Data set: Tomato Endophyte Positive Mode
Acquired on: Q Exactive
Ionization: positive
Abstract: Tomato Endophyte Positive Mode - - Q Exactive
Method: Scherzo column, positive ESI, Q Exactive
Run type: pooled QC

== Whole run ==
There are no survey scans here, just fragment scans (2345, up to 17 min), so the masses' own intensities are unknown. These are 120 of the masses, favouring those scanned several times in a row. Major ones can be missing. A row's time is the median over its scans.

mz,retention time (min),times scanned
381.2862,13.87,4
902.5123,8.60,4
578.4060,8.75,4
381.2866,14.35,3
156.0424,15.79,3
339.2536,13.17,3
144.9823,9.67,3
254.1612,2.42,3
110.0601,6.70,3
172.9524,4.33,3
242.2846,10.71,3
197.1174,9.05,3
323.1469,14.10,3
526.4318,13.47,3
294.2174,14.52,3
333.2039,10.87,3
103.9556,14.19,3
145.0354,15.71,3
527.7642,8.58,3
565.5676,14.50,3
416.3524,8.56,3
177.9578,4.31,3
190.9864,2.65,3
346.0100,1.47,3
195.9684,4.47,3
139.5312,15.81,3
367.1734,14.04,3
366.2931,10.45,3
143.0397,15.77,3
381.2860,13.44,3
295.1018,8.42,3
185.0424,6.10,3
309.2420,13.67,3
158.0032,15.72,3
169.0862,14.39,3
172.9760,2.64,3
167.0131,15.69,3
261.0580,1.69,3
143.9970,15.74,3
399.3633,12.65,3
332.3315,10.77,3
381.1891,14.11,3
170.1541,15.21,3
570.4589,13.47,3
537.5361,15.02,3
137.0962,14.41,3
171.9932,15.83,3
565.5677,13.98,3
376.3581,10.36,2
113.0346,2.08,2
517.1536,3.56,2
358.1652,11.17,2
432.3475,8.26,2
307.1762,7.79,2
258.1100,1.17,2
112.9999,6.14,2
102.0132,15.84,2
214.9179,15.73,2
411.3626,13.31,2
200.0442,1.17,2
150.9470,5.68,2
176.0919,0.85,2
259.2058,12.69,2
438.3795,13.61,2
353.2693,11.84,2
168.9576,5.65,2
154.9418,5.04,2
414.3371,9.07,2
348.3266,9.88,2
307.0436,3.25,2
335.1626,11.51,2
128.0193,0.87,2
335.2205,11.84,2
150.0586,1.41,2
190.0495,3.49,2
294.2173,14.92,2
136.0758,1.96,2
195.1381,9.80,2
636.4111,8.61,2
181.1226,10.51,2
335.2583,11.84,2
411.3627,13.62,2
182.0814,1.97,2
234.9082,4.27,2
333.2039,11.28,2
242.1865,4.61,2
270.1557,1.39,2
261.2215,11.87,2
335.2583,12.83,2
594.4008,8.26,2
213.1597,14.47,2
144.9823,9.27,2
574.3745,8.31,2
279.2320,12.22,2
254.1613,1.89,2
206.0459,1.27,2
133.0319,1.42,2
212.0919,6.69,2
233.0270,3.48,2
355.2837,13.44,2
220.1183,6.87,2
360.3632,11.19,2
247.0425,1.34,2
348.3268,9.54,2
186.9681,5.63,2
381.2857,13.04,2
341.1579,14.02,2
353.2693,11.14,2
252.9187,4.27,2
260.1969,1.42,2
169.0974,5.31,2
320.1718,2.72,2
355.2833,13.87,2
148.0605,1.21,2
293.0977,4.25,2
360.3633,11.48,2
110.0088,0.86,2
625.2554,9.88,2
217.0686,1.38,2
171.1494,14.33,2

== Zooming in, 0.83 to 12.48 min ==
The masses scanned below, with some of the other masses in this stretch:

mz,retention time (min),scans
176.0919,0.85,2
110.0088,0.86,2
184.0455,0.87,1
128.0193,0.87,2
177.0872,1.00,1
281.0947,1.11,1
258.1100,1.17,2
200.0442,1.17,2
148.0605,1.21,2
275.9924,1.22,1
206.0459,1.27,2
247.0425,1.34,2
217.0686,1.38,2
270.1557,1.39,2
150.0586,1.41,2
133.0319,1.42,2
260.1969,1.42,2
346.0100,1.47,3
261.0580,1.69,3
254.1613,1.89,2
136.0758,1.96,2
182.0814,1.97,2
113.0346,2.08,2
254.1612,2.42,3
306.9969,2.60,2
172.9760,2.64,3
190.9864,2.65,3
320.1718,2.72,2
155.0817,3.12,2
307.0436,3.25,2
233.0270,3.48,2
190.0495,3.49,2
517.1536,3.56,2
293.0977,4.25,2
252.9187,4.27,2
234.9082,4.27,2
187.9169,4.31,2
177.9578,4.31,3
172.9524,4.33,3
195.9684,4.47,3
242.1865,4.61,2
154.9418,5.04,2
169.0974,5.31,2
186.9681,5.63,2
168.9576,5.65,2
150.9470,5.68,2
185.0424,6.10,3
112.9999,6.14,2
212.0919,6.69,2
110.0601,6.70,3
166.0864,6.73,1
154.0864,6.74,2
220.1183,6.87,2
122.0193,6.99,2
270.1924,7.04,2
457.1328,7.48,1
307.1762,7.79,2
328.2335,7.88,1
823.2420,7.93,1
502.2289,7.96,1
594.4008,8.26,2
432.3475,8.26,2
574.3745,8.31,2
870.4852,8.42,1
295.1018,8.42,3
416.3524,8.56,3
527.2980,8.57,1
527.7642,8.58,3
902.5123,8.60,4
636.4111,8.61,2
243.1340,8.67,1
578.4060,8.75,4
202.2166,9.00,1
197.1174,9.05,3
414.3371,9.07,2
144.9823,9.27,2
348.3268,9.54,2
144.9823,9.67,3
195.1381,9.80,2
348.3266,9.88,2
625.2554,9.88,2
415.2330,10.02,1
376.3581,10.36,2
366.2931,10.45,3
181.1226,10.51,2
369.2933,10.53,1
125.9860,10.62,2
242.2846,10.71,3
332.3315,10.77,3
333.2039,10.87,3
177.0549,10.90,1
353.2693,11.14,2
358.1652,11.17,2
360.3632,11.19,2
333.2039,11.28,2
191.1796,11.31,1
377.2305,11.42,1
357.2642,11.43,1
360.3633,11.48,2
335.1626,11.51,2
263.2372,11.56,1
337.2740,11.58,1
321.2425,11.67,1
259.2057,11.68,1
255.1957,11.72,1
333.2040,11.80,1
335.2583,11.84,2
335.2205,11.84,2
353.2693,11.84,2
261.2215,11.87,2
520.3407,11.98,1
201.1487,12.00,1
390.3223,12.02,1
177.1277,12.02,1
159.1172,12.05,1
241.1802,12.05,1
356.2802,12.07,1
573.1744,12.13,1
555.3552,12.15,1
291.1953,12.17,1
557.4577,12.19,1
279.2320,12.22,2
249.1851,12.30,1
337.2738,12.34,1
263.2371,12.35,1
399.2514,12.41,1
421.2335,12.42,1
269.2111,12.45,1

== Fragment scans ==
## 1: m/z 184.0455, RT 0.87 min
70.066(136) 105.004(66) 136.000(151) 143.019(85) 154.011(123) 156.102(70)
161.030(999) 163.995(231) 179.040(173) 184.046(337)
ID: No formula scored well. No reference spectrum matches.

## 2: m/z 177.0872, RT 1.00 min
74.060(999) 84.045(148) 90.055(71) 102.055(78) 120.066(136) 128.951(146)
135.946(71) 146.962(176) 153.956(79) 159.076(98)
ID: [M+H]+ of C6H12N2O4; a weak lead is Glycyl-dl-threonine, CC(O)C(NC(=O)CN)C(=O)O or something close to it. Likely class: Carboxylic acids and derivatives.
Fragment ions: 159.076 = C6H11N2O3+ loss of H2O; 120.066 = C4H10NO3+ loss of C2H3NO; 102.055 = C4H8NO2+ loss of C2H5NO2; 90.055 = C3H8NO2+ loss of C3H5NO2; 84.045 = C4H6NO+ loss of C2H7NO3; 74.060 = C3H8NO+ loss of C3H5NO3

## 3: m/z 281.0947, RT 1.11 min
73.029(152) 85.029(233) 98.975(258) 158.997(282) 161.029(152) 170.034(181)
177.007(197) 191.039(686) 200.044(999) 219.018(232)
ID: Tentatively Glycero-3-phosphocholine, C[N+](C)(C)CCOP(=O)([O-])OCC(O)CO (C8H20NO6P, [M+Na]+). What was isolated is the M+1 isotope of that ion.

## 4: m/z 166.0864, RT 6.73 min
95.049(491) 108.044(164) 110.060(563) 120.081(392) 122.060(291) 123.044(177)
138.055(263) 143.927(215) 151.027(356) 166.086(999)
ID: C9H12NO2+; most likely C9H11NO2 as [M+H]+. No structure assigned.
Fragment ions: 166.086 = C9H12NO2+ precursor; 138.055 = C7H8NO2+ loss of C2H4; 123.044 = C7H7O2+ loss of C2H5N; 122.060 = C7H8NO+ loss of C2H4O; 120.081 = C8H10N+ loss of CH2O2; 110.060 = C6H8NO+ loss of C3H4O; 108.044 = C6H6NO+ loss of C3H6O; 95.049 = C6H7O+ loss of C3H5NO

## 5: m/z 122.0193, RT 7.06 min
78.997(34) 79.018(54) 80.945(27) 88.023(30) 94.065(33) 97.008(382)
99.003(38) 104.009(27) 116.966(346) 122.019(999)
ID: No formula scored well. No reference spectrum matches.

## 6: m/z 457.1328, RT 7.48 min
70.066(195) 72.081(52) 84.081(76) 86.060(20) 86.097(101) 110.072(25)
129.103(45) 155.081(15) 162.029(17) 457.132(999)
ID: Fragments with one fitting formula: 162.029 C7H4N3O2+, 129.103 C6H13N2O+, 110.072 C5H8N3+, 86.097 C5H12N+, 86.060 C4H8NO+, 84.081 C5H10N+, 72.081 C4H10N+, 70.066 C4H8N+. Often a marker: 86.097 (leucine or isoleucine immonium), 84.081 (lysine or pipecolate immonium), 70.066 (proline immonium); isomers are possible. Formula candidates: C16H21N6O10+ 0.18. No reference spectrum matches.

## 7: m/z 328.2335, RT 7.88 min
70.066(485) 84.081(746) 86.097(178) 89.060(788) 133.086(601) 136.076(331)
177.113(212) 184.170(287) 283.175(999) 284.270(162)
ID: Best ion formula, uncertain: C14H34NO7+. Likely class: Organooxygen compounds. A better scan would help confirm this.
Fragment ions: 283.175 = C12H27O7+ loss of C2H7N; 184.170 = C11H22NO+; 177.113 = C8H17O4+; 133.086 = C6H13O3+; 89.060 = C4H9O2+

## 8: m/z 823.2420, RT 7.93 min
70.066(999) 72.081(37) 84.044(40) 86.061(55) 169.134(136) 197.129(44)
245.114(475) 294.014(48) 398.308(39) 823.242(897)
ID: Fragments with one fitting formula: 86.061 C4H8NO+, 70.066 C4H8N+. Often a marker: 70.066 (proline immonium); isomers are possible. No formula scored well. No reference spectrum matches.

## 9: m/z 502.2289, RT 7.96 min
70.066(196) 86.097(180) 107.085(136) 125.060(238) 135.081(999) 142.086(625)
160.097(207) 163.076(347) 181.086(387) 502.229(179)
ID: Best ion formula, uncertain: C23H36NO11+.
Fragment ions: 502.229 = C23H36NO11+ precursor; 181.086 = C10H13O3+; 163.076 = C10H11O2+; 160.097 = C7H14NO3+; 142.086 = C7H12NO2+; 135.081 = C9H11O+; 125.060 = C7H9O2+; 107.085 = C8H11+; 86.097 = C5H12N+; 70.066 = C4H8N+

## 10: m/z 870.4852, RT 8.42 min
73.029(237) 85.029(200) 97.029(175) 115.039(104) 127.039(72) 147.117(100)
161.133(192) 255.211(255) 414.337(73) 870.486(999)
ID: C44H72NO16+; most likely C44H71NO16 as [M+H]+. No structure assigned.
Fragment ions: 870.486 = C44H72NO16+ precursor; 414.337 = C27H44NO2+; 255.211 = C19H27+; 161.133 = C12H17+; 147.117 = C11H15+; 127.039 = C6H7O3+; 115.039 = C5H7O3+; 97.029 = C5H5O2+; 85.029 = C4H5O2+; 73.029 = C3H5O2+

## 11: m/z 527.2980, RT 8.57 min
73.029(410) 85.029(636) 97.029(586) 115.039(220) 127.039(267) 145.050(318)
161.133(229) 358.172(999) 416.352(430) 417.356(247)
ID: Fragments with one fitting formula: 161.133 C12H17+, 115.039 C5H7O3+, 97.029 C5H5O2+, 85.029 C4H5O2+, 73.029 C3H5O2+. No formula scored well. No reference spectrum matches.

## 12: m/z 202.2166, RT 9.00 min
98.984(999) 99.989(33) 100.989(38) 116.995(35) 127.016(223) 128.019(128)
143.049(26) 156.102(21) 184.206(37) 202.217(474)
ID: Best ion formula, uncertain: C12H28NO+. Much of the strong signal is not assigned to this ion.

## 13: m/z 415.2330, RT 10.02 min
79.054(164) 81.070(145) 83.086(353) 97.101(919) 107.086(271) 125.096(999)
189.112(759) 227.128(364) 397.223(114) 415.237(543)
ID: Losses from the precursor: H2O to 397.223. Formula candidates: C21H35O8+ 0.85. Under C21H35O8+: fragments: 397.223 C21H33O7+, 227.128 C12H19O4+, 189.112 C9H17O4+, 125.096 C8H13O+, 107.086 C8H11+, 97.101 C7H13+, 83.086 C6H11+, 81.070 C6H9+, 79.054 C6H7+. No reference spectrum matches.

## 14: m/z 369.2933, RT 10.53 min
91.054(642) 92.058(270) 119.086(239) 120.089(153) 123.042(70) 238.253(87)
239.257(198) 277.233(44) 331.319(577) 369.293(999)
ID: Fragments with one fitting formula: 119.086 C9H11+, 91.054 C7H7+. Often a marker: 91.054 (benzyl or tropylium); isomers are possible. No formula scored well. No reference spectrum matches.

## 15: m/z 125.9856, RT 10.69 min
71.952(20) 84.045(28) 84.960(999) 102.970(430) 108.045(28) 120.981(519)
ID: Reads as calcium adduct ion (CaC3H4NO2+).

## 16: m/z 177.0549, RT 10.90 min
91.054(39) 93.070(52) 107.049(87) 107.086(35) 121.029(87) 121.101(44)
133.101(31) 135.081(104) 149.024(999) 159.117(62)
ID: Tentatively Monoethyl phthalate, CCOC(=O)c1ccccc1C(=O)O (C10H10O4, [M+H-H2O]+).
Fragment ions: 149.024 = C8H5O3+ loss of C2H4; 121.029 = C7H5O2+ loss of C3H4O; 107.049 = C7H7O+ loss of C3H2O2; 93.070 = C7H9+ loss of C3O3
Chance of each structure for C10H10O4 [M+H-H2O]+: Monoethyl phthalate, CCOC(=O)c1ccccc1C(=O)O: 59%; something else: 41%

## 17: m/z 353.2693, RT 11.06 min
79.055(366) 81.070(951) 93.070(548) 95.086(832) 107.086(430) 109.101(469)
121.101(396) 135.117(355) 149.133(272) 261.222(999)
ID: Tentatively the lipid MG 18:3 (C21H36O4, [M+H]+).
Fragment ions: 261.222 = C18H29O+ loss of C3H8O3; 149.133 = C11H17+; 135.117 = C10H15+; 121.101 = C9H13+; 109.101 = C8H13+; 107.086 = C8H11+; 95.086 = C7H11+; 93.070 = C7H9+; 81.070 = C6H9+; 79.055 = C6H7+

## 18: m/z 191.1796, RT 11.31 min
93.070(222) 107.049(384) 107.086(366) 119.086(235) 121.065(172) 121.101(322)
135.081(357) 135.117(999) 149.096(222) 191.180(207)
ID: The ion is C14H23+. A better scan would help confirm this.
Fragment ions: 191.180 = C14H23+ precursor; 135.117 = C10H15+ loss of C4H8; 121.101 = C9H13+ loss of C5H10; 119.086 = C9H11+ loss of C5H12; 107.086 = C8H11+ loss of C6H12; 93.070 = C7H9+ loss of C7H14

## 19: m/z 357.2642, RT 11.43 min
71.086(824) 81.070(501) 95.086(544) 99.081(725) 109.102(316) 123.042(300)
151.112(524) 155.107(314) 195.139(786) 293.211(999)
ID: Fragments with one fitting formula: 155.107 C9H15O2+, 151.112 C10H15O+, 109.102 C8H13+, 99.081 C6H11O+, 95.086 C7H11+, 81.070 C6H9+, 71.086 C5H11+. No formula scored well. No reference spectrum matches.

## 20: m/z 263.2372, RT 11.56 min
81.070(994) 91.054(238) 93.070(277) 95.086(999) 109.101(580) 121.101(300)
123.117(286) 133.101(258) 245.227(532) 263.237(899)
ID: The ion is C18H31O+. Likely class: Fatty Acyls.
Fragment ions: 263.237 = C18H31O+ precursor; 245.227 = C18H29+ loss of H2O; 133.101 = C10H13+ loss of C8H18O; 123.117 = C9H15+ loss of C9H16O; 121.101 = C9H13+ loss of C9H18O; 109.101 = C8H13+ loss of C10H18O; 95.086 = C7H11+ loss of C11H20O; 93.070 = C7H9+ loss of C11H22O; 91.054 = C7H7+ loss of C11H24O; 81.070 = C6H9+ loss of C12H22O

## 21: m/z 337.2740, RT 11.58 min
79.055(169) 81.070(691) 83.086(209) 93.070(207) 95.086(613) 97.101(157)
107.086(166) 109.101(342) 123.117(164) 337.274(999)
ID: The ion is C21H37O3+.
Fragment ions: 337.274 = C21H37O3+ precursor; 123.117 = C9H15+; 109.101 = C8H13+; 107.086 = C8H11+; 97.101 = C7H13+; 95.086 = C7H11+; 93.070 = C7H9+; 83.086 = C6H11+; 81.070 = C6H9+; 79.055 = C6H7+

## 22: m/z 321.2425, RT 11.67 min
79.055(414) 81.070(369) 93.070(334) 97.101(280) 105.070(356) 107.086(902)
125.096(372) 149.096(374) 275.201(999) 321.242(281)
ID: The ion is C20H33O3+.
Fragment ions: 321.242 = C20H33O3+ precursor; 275.201 = C18H27O2+ loss of C2H6O; 149.096 = C10H13O+ loss of C10H20O2; 125.096 = C8H13O+ loss of C12H20O2; 107.086 = C8H11+; 105.070 = C8H9+; 97.101 = C7H13+; 93.070 = C7H9+; 81.070 = C6H9+; 79.055 = C6H7+

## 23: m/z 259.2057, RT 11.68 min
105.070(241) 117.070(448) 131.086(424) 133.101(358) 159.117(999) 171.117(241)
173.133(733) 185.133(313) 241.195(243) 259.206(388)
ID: The ion is C18H27O+.
Fragment ions: 259.206 = C18H27O+ precursor; 241.195 = C18H25+ loss of H2O; 185.133 = C14H17+ loss of C4H10O; 173.133 = C13H17+ loss of C5H10O; 171.117 = C13H15+ loss of C5H12O; 159.117 = C12H15+ loss of C6H12O; 133.101 = C10H13+ loss of C8H14O; 131.086 = C10H11+ loss of C8H16O; 117.070 = C9H9+ loss of C9H18O; 105.070 = C8H9+ loss of C10H18O

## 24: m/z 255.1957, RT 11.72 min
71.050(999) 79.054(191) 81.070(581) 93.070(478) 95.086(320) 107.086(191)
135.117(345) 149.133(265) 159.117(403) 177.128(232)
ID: The ion is C15H27O3+.
Fragment ions: 177.128 = C12H17O+; 159.117 = C12H15+; 149.133 = C11H17+ loss of C4H10O3; 135.117 = C10H15+ loss of C5H12O3; 107.086 = C8H11+ loss of C7H16O3; 95.086 = C7H11+ loss of C8H16O3; 93.070 = C7H9+ loss of C8H18O3; 81.070 = C6H9+ loss of C9H18O3; 79.054 = C6H7+ loss of C9H20O3; 71.050 = C4H7O+ loss of C11H20O2

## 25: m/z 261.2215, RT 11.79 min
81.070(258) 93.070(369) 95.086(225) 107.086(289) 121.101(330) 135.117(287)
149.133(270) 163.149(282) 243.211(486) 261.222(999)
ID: The ion is C18H29O+. Likely class: Fatty Acyls.
Fragment ions: 261.222 = C18H29O+ precursor; 243.211 = C18H27+ loss of H2O; 163.149 = C12H19+ loss of C6H10O; 149.133 = C11H17+ loss of C7H12O; 135.117 = C10H15+ loss of C8H14O; 121.101 = C9H13+ loss of C9H16O; 107.086 = C8H11+ loss of C10H18O; 95.086 = C7H11+ loss of C11H18O; 93.070 = C7H9+ loss of C11H20O; 81.070 = C6H9+ loss of C12H20O

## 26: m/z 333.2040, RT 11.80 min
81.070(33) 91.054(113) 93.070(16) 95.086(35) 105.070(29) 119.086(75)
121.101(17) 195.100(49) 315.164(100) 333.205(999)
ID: C18H30NaO4+; most likely C18H30O4 as [M+Na]+. No structure assigned.
Fragment ions: 333.205 = C18H30NaO4+ precursor; 195.100 = C9H16NaO3+ loss of C9H14O; 121.101 = C9H13+; 119.086 = C9H11+; 105.070 = C8H9+; 95.086 = C7H11+; 93.070 = C7H9+; 91.054 = C7H7+; 81.070 = C6H9+

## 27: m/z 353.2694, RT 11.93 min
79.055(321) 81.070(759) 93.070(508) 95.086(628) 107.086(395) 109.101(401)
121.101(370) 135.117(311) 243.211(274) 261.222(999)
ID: The ion is C21H37O4+. Likely class: Fatty Acyls.
Fragment ions: 261.222 = C18H29O+ loss of C3H8O3; 243.211 = C18H27+; 135.117 = C10H15+; 121.101 = C9H13+; 109.101 = C8H13+; 107.086 = C8H11+; 95.086 = C7H11+; 93.070 = C7H9+; 81.070 = C6H9+; 79.055 = C6H7+

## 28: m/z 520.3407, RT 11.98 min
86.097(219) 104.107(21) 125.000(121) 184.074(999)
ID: Lipid: LPC 18:2 (C26H50NO7P, [M+H]+). Double-bond position and branching are not determined.
Fragment ions: 184.074 = C5H15NO4P+; 125.000 = C2H6O4P+; 86.097 = C5H12N+

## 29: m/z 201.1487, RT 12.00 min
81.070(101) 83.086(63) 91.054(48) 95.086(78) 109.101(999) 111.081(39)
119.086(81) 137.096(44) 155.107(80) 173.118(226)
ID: The ion is C11H21O3+.
Fragment ions: 173.118 = C9H17O3+ loss of C2H4; 155.107 = C9H15O2+ loss of C2H6O; 137.096 = C9H13O+; 119.086 = C9H11+; 109.101 = C8H13+ loss of C3H8O3; 95.086 = C7H11+ loss of C4H10O3; 91.054 = C7H7+; 83.086 = C6H11+ loss of C5H10O3; 81.070 = C6H9+ loss of C5H12O3

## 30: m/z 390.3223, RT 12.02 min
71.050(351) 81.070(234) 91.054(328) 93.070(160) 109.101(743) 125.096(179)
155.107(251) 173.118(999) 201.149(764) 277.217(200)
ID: C21H44NO5+; most likely C21H40O5 as [M+NH4]+. No structure assigned.
Fragment ions: 277.217 = C18H29O2+; 201.149 = C11H21O3+ loss of C10H23NO2; 173.118 = C9H17O3+; 155.107 = C9H15O2+; 125.096 = C8H13O+; 109.101 = C8H13+; 93.070 = C7H9+; 91.054 = C7H7+; 81.070 = C6H9+; 71.050 = C4H7O+

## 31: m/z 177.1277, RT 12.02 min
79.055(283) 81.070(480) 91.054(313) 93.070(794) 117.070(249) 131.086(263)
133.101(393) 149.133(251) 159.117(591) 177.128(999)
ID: The ion is C12H17O+.
Fragment ions: 177.128 = C12H17O+ precursor; 159.117 = C12H15+ loss of H2O; 149.133 = C11H17+ loss of CO; 133.101 = C10H13+ loss of C2H4O; 131.086 = C10H11+ loss of C2H6O; 117.070 = C9H9+ loss of C3H8O; 93.070 = C7H9+ loss of C5H8O; 91.054 = C7H7+ loss of C5H10O; 81.070 = C6H9+ loss of C6H8O; 79.055 = C6H7+ loss of C6H10O

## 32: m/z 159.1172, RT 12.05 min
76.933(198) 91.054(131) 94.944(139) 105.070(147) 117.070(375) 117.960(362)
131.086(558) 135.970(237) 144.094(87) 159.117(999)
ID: The ion is C12H15+.
Fragment ions: 159.117 = C12H15+ precursor; 144.094 = C11H12+•; 131.086 = C10H11+ loss of C2H4; 117.070 = C9H9+ loss of C3H6; 105.070 = C8H9+ loss of C4H6; 91.054 = C7H7+ loss of C5H8

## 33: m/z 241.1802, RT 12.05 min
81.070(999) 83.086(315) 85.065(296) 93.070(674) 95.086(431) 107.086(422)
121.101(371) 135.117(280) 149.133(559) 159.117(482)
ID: The ion is C14H25O3+.
Fragment ions: 159.117 = C12H15+; 149.133 = C11H17+ loss of C3H8O3; 135.117 = C10H15+ loss of C4H10O3; 121.101 = C9H13+ loss of C5H12O3; 107.086 = C8H11+ loss of C6H14O3; 95.086 = C7H11+ loss of C7H14O3; 93.070 = C7H9+ loss of C7H16O3; 85.065 = C5H9O+ loss of C9H16O2; 83.086 = C6H11+ loss of C8H14O3; 81.070 = C6H9+ loss of C8H16O3

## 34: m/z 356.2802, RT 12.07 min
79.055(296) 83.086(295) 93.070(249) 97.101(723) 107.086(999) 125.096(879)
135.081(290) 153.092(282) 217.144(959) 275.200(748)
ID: The ion is C20H38NO4+.
Fragment ions: 275.200 = C18H27O2+; 217.144 = C11H21O4+ loss of C9H17N; 153.092 = C9H13O2+; 135.081 = C9H11O+; 125.096 = C8H13O+; 107.086 = C8H11+; 97.101 = C7H13+; 93.070 = C7H9+; 83.086 = C6H11+; 79.055 = C6H7+

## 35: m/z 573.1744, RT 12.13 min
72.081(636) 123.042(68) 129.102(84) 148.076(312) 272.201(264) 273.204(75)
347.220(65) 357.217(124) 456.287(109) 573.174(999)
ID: Fragments with one fitting formula: 72.081 C4H10N+. No formula scored well. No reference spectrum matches.

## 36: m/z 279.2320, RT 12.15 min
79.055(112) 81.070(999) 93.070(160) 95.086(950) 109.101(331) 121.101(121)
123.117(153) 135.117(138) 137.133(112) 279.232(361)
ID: FA 18:3, C18H30O2, [M+H]+ (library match). Belongs to fatty acid.
Fragment ions: 279.232 = C18H31O2+ precursor; 137.133 = C10H17+ loss of C8H14O2; 135.117 = C10H15+ loss of C8H16O2; 123.117 = C9H15+ loss of C9H16O2; 121.101 = C9H13+ loss of C9H18O2; 109.101 = C8H13+ loss of C10H18O2; 95.086 = C7H11+ loss of C11H20O2; 93.070 = C7H9+ loss of C11H22O2; 81.070 = C6H9+ loss of C12H22O2; 79.055 = C6H7+

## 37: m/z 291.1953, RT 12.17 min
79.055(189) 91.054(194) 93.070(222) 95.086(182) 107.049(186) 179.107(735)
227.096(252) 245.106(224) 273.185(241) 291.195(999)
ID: The ion is C18H27O3+.
Fragment ions: 291.195 = C18H27O3+ precursor; 273.185 = C18H25O2+ loss of H2O; 179.107 = C11H15O2+ loss of C7H12O; 107.049 = C7H7O+ loss of C11H20O2; 95.086 = C7H11+ loss of C11H16O3; 93.070 = C7H9+ loss of C11H18O3; 91.054 = C7H7+; 79.055 = C6H7+

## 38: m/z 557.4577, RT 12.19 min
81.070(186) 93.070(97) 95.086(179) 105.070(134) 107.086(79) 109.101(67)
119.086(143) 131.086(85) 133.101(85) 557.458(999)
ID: Comes out with scan 36, and the two masses fit one molecule, C18H30O2, as [M+H]+ there and [2M+H]+ here. That would make the ion C36H61O4+.
Fragment ions: 557.458 = C36H61O4+ precursor; 133.101 = C10H13+; 131.086 = C10H11+; 119.086 = C9H11+; 109.101 = C8H13+; 107.086 = C8H11+; 105.070 = C8H9+; 95.086 = C7H11+; 93.070 = C7H9+; 81.070 = C6H9+

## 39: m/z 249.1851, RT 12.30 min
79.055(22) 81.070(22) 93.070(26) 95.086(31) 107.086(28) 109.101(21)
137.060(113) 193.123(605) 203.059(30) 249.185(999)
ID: The ion is C16H25O2+.
Fragment ions: 249.185 = C16H25O2+ precursor; 193.123 = C12H17O2+ loss of C4H8; 137.060 = C8H9O2+ loss of C8H16; 107.086 = C8H11+ loss of C8H14O2; 95.086 = C7H11+ loss of C9H14O2; 93.070 = C7H9+ loss of C9H16O2

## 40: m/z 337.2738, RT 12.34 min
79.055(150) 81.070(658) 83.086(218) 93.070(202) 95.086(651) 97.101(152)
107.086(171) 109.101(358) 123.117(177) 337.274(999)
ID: The ion is C21H37O3+.
Fragment ions: 337.274 = C21H37O3+ precursor; 123.117 = C9H15+; 109.101 = C8H13+; 107.086 = C8H11+; 97.101 = C7H13+; 95.086 = C7H11+; 93.070 = C7H9+; 83.086 = C6H11+; 81.070 = C6H9+; 79.055 = C6H7+

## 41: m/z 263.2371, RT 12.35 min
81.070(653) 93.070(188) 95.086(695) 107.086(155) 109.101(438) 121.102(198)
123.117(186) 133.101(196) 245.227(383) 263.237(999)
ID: The ion is C18H31O+. Likely class: Fatty Acyls.
Fragment ions: 263.237 = C18H31O+ precursor; 245.227 = C18H29+ loss of H2O; 133.101 = C10H13+ loss of C8H18O; 123.117 = C9H15+ loss of C9H16O; 121.102 = C9H13+ loss of C9H18O; 109.101 = C8H13+ loss of C10H18O; 107.086 = C8H11+ loss of C10H20O; 95.086 = C7H11+ loss of C11H20O; 93.070 = C7H9+ loss of C11H22O; 81.070 = C6H9+ loss of C12H22O

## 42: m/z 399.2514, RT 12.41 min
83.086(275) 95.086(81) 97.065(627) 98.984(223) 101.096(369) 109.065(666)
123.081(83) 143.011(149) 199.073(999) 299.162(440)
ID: Tentatively Tri(butoxyethyl)phosphate, CCCCOCCOP(=O)(OCCOCCCC)OCCOCCCC (C18H39O7P, [M+H]+). Likely class: Organic phosphoric acids and derivatives.
Fragment ions: 299.162 = C12H28O6P+ loss of C6H12O; 199.073 = C6H16O5P+; 143.011 = C2H8O5P+; 123.081 = C8H11O+; 109.065 = C7H9O+; 101.096 = C6H13O+; 98.984 = H4O4P+; 97.065 = C6H9O+; 95.086 = C7H11+; 83.086 = C6H11+
Chance of each structure for C18H39O7P [M+H]+: Tri(butoxyethyl)phosphate, CCCCOCCOP(=O)(OCCOCCCC)OCCOCCCC: 59%; tris[2-(2-methylpropoxy)ethyl] phosphate, CC(C)COCCOP(=O)(OCCOCC(C)C)OCCOCC(C)C: 5%; tris(6-hydroxyhexyl) phosphate, O=P(OCCCCCCO)(OCCCCCCO)OCCCCCCO: 3%; tris(2-butan-2-yloxyethyl) phosphate, CCC(C)OCCOP(=O)(OCCOC(C)CC)OCCOC(C)CC: 3%; something else: 30%

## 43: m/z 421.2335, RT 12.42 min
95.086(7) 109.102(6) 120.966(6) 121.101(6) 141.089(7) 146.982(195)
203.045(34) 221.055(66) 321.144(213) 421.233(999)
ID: Appears at about the same time as scan 42, and together they fit one molecule, C18H39O7P, as [M+H]+ there and [M+Na]+ here. The ion is then C18H39NaO7P+.
Fragment ions: 421.233 = C18H39NaO7P+ precursor; 321.144 = C12H27NaO6P+ loss of C6H12O; 221.055 = C6H15NaO5P+; 203.045 = C6H13NaO4P+; 146.982 = C2H5NaO4P+
Chance of each structure for C18H39O7P [M+Na]+: Tri(butoxyethyl)phosphate, CCCCOCCOP(=O)(OCCOCCCC)OCCOCCCC: 17%; something else: 83%

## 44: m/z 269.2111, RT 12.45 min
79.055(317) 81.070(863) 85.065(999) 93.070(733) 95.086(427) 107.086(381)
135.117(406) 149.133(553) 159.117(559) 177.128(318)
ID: Best ion formula, uncertain: C16H29O3+.
Fragment ions: 149.133 = C11H17+ loss of C5H12O3; 135.117 = C10H15+ loss of C6H14O3; 107.086 = C8H11+ loss of C8H18O3; 95.086 = C7H11+ loss of C9H18O3; 93.070 = C7H9+ loss of C9H20O3; 85.065 = C5H9O+ loss of C11H20O2; 81.070 = C6H9+ loss of C10H20O3; 79.055 = C6H7+ loss of C10H22O3

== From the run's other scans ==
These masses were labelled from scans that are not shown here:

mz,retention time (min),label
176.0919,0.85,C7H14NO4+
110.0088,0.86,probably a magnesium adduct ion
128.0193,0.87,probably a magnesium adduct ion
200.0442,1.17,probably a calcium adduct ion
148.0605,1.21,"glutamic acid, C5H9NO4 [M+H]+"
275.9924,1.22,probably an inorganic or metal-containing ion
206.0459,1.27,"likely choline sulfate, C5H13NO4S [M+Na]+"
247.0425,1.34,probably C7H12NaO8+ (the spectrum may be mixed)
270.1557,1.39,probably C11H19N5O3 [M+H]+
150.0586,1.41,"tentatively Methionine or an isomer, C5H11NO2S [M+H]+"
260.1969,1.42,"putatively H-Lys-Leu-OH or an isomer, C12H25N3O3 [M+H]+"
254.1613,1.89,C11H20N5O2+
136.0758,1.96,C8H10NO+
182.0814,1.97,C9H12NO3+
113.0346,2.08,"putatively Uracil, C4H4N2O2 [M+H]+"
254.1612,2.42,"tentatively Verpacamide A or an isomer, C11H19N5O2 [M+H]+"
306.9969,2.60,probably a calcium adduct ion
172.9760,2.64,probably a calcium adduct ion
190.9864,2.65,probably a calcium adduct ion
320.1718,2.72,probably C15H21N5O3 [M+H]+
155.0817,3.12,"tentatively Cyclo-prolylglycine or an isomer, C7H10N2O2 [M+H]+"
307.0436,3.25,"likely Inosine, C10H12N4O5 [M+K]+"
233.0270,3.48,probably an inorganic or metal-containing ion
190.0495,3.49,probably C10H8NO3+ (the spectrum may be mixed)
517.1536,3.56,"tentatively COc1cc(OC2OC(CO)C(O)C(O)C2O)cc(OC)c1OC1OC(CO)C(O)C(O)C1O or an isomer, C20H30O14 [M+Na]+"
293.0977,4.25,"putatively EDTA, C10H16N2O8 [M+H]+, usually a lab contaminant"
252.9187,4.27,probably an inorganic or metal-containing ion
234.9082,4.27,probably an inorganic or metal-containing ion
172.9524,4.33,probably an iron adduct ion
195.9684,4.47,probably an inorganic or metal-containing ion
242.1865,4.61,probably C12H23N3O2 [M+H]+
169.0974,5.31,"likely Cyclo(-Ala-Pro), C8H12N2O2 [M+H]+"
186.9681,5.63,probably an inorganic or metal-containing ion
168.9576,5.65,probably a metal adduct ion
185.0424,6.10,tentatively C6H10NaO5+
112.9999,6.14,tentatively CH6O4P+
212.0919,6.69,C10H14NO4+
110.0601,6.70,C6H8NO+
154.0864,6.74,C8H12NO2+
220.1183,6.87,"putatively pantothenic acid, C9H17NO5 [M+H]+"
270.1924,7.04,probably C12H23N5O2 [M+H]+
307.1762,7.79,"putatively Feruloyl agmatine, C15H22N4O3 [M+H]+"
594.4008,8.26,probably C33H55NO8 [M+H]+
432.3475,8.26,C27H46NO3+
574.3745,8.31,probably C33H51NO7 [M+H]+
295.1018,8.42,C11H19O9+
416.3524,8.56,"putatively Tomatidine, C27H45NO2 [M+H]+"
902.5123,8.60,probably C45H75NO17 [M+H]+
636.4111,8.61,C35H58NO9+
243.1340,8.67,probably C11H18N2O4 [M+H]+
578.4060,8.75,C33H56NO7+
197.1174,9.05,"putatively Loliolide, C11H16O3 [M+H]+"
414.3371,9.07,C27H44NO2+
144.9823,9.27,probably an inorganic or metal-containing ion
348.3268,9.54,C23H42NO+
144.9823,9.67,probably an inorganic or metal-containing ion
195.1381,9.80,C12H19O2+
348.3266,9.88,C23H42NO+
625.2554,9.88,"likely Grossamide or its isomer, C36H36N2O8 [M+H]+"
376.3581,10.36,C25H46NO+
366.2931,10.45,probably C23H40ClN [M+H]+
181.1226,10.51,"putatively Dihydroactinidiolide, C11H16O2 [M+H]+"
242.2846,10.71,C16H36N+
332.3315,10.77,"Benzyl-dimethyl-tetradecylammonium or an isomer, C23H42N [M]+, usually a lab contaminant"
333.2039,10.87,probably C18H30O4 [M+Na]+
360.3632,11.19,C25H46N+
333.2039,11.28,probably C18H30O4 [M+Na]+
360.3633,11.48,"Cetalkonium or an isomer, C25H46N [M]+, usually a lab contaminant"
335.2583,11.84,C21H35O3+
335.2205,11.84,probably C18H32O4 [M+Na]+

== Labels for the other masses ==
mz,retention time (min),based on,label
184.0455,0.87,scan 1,not assigned
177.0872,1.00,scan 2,"tentatively Glycyl-dl-threonine or an isomer, C6H12N2O4 [M+H]+"
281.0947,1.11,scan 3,perhaps an isotope peak of C8H20NNaO6P+
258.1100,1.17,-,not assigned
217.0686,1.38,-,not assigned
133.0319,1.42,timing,probably [M+H-NH3]+ of the molecule that gives 150.0586 (tentatively Methionine or an isomer)
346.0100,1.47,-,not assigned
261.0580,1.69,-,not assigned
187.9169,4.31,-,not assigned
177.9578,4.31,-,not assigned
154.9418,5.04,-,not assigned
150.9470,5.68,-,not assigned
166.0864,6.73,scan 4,probably C9H11NO2 [M+H]+
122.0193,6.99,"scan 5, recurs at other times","not assigned (perhaps background, or a peak's tail)"
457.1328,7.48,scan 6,not assigned
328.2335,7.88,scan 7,tentatively C14H34NO7+
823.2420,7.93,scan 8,not assigned
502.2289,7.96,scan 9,tentatively C23H36NO11+
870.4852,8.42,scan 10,probably C44H71NO16 [M+H]+
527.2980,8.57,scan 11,not assigned
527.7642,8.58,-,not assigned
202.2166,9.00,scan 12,tentatively C12H28NO+ (the spectrum may be mixed)
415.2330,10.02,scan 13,not assigned
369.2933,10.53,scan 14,not assigned
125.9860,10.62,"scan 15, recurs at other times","probably a calcium adduct ion (perhaps background, or a peak's tail)"
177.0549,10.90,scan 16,"tentatively Monoethyl phthalate, C10H10O4 [M+H-H2O]+, usually a lab contaminant"
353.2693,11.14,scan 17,"tentatively MG 18:3, C21H36O4 [M+H]+"
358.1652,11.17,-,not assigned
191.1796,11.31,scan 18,probably C14H23+
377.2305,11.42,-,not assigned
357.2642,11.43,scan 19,not assigned
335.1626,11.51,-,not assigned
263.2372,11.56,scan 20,C18H31O+
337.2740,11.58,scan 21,C21H37O3+
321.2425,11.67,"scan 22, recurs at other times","C20H33O3+ (perhaps background, or a peak's tail)"
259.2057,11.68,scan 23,C18H27O+
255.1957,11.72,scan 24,C15H27O3+
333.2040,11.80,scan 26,probably C18H30O4 [M+Na]+
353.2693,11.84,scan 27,C21H37O4+
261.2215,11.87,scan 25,C18H29O+
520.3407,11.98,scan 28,"LPC 18:2, C26H50NO7P [M+H]+"
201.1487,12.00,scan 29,C11H21O3+
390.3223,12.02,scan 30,probably C21H40O5 [M+NH4]+
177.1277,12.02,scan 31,C12H17O+
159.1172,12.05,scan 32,C12H15+
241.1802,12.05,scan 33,C14H25O3+
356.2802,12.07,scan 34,C20H38NO4+
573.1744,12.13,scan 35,not assigned
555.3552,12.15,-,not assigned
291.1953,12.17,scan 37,C18H27O3+
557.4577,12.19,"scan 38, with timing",probably [2M+H]+ of the molecule that gives 279.2320 (putatively FA 18:3)
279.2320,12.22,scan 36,"putatively FA 18:3, C18H30O2 [M+H]+"
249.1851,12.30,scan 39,C16H25O2+
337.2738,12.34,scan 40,C21H37O3+
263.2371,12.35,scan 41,C18H31O+
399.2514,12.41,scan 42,"tentatively Tri(butoxyethyl)phosphate, C18H39O7P [M+H]+, usually a lab contaminant"
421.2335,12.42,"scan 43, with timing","probably [M+Na]+ of the molecule that gives 399.2514 (tentatively Tri(butoxyethyl)phosphate), usually a lab contaminant"
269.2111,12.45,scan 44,tentatively C16H29O3+

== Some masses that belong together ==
- At 1.41 min, 2 masses probably come from one molecule, tentatively Methionine or an isomer (C5H11NO2S): 150.0586 [M+H]+ and 133.0319 [M+H-NH3]+.
- At 12.22 min, 2 masses probably come from one molecule, putatively FA 18:3 (C18H30O2): 279.2320 [M+H]+ and 557.4577 [2M+H]+.
- At 12.41 min, 2 masses probably come from one molecule, tentatively Tri(butoxyethyl)phosphate (C18H39O7P), usually a lab contaminant: 399.2514 [M+H]+ and 421.2335 [M+Na]+.